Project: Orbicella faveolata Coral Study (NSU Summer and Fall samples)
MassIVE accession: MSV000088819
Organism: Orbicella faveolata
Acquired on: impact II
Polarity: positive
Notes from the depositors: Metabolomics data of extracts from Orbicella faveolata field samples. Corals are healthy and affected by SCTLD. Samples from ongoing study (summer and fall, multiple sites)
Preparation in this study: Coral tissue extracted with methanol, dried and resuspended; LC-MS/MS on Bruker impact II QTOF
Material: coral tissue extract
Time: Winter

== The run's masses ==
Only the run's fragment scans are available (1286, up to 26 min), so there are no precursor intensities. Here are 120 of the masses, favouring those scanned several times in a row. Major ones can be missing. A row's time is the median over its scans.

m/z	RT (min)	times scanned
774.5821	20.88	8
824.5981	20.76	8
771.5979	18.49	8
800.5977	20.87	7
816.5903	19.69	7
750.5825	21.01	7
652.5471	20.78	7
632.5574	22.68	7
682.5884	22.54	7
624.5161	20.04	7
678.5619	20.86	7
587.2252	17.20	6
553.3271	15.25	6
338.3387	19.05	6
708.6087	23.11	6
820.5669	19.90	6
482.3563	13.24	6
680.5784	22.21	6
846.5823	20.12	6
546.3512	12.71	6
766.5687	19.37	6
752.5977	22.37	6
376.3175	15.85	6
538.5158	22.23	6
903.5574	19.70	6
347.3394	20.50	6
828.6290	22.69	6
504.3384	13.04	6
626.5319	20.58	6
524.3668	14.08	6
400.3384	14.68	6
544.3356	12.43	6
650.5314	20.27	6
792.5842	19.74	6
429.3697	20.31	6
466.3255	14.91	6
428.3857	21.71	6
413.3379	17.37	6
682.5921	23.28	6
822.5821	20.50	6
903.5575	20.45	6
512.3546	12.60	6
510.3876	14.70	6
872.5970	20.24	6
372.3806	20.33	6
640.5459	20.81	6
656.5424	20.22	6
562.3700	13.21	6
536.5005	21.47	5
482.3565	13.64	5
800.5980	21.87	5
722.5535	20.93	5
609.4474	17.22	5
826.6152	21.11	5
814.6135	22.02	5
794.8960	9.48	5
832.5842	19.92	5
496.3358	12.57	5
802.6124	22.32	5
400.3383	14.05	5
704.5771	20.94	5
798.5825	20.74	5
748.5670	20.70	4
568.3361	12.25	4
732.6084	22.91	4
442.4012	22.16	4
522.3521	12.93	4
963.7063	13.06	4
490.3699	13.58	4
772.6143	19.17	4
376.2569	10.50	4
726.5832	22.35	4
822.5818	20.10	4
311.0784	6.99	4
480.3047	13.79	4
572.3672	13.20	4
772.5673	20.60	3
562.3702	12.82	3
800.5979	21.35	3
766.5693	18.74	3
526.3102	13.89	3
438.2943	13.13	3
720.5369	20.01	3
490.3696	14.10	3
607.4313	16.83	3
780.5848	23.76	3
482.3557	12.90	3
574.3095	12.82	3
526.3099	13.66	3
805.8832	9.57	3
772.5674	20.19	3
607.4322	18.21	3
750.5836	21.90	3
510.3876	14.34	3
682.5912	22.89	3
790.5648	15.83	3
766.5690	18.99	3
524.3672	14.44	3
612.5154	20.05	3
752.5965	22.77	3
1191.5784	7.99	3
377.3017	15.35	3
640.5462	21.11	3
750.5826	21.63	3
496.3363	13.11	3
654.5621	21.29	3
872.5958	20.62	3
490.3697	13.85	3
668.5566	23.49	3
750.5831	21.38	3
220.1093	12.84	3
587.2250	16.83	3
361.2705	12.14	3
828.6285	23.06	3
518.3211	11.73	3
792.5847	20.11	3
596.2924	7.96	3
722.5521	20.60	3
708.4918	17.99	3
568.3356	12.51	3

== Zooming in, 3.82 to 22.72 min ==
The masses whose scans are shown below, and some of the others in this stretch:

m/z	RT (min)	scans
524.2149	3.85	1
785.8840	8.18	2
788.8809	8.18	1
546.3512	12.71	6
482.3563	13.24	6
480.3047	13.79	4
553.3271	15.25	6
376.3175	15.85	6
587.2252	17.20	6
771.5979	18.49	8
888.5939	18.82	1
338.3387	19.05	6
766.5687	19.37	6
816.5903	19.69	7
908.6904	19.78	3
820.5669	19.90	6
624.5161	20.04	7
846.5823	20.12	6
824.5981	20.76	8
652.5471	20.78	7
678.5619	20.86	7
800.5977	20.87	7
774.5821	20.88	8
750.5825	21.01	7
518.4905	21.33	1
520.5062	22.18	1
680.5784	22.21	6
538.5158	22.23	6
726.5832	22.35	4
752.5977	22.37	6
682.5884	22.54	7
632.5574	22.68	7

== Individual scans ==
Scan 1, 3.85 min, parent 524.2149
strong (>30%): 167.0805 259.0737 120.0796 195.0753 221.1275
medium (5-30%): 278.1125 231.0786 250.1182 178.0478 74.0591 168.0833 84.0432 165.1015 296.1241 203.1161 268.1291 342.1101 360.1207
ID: Low-mass fragments fit 120.0796 C8H10N+, 84.0432 C4H6NO+, 74.0591 C3H8NO+. Possible markers: 120.0796 (phenylalanine immonium).

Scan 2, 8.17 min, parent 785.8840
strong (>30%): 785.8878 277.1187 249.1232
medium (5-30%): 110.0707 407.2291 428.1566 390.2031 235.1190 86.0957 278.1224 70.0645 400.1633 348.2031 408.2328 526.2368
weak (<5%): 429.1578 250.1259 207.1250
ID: Low-mass fragments fit 86.0957 C5H12N+, 70.0645 C4H8N+. Possible markers: 86.0957 (leucine or isoleucine immonium).

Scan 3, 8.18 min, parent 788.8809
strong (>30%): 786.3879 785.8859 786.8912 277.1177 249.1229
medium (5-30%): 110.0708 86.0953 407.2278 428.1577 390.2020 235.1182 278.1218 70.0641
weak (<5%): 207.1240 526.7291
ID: Low-mass fragments fit 86.0953 C5H12N+, 70.0641 C4H8N+.

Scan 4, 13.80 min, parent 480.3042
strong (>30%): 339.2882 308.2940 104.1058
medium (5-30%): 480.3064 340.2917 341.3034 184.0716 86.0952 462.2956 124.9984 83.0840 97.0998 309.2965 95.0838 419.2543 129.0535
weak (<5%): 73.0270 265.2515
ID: Ion formula C23H47NO7P+; adduct and structure open. This scan alone may not settle the call.

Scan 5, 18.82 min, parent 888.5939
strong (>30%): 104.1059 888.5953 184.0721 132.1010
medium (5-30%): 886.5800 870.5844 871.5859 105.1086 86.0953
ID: Precursor loses H2O to 870.5844. Low-mass fragments fit 132.1010 C6H14NO2+, 104.1059 C5H14NO+, 86.0953 C5H12N+. Possible markers: 104.1059 (choline).

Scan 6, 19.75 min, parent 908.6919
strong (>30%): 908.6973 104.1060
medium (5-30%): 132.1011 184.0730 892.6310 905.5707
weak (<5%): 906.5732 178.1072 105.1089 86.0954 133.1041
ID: Low-mass fragments fit 132.1011 C6H14NO2+, 104.1060 C5H14NO+. Possible markers: 104.1060 (choline).

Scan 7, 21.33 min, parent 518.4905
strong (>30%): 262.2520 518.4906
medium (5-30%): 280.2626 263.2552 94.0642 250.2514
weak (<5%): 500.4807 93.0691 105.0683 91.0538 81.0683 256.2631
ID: Ion formula C34H64NO2+; adduct and structure open. This scan alone may not settle the call.

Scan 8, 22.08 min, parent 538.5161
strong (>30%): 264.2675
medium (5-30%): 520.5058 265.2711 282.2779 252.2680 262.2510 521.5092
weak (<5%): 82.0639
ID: Level 3: Cer 18:1;O2/16:0 | C34H67NO3 | [M+H]+.
Assigned peaks: m/z 82.0639 C5H8N+ | m/z 262.2510 C18H32N+ | m/z 520.5058 C34H66NO2+ (H2O lost)

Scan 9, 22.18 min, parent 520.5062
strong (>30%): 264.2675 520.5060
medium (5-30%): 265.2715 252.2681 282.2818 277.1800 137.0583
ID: Elutes with scan 8, and together they fit one molecule, C34H67NO3, as [M+H]+ there and [M+H-H2O]+ here. That would make the ion C34H66NO2+.

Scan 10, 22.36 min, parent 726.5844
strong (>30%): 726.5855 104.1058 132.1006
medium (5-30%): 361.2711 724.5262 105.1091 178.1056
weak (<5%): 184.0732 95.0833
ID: Low-mass fragments fit 132.1006 C6H14NO2+, 104.1058 C5H14NO+. Possible markers: 104.1058 (choline). Formula candidates: C42H80NO8+, score 0.20.

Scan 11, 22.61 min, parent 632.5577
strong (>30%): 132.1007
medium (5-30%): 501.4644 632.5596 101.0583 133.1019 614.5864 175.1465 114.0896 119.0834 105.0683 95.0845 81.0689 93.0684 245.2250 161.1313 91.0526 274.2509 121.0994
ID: Low-mass fragments fit 161.1313 C12H17+, 132.1007 C6H14NO2+, 121.0994 C9H13+, 105.0683 C8H9+, 95.0845 C7H11+, 93.0684 C7H9+, 81.0689 C6H9+. Formula candidates: C40H74NO4+, score 0.34.

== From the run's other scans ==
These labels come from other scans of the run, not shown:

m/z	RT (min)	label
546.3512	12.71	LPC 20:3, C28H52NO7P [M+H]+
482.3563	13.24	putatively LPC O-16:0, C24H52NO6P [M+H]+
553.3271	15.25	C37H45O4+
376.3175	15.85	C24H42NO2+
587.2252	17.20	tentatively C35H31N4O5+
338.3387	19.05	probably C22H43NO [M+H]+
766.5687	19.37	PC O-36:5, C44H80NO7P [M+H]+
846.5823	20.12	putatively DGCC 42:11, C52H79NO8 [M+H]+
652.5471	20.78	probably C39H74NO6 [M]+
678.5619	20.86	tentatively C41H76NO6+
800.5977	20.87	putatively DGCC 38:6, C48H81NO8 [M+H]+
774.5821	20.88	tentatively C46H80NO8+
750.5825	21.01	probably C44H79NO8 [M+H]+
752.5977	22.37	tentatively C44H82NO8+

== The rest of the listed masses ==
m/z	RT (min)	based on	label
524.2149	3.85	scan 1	unassigned
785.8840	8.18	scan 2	unassigned
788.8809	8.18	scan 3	unassigned
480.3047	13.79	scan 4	probably C23H47NO7P+
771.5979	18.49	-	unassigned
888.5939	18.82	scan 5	unassigned
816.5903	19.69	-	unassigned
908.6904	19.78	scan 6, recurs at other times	unassigned (perhaps background, or a peak's tail)
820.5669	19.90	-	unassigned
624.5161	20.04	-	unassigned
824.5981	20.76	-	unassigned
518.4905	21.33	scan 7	probably C34H64NO2+
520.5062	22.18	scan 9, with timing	probably [M+H-H2O]+ of the molecule that gives 538.5158 (Cer 18:1;O2/16:0)
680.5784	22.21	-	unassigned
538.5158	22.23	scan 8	Cer 18:1;O2/16:0, C34H67NO3 [M+H]+
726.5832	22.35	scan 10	unassigned
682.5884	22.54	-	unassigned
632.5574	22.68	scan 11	unassigned

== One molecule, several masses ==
- At 22.23 min, 2 masses probably come from one molecule, Cer 18:1;O2/16:0 (C34H67NO3): 538.5158 [M+H]+ and 520.5062 [M+H-H2O]+.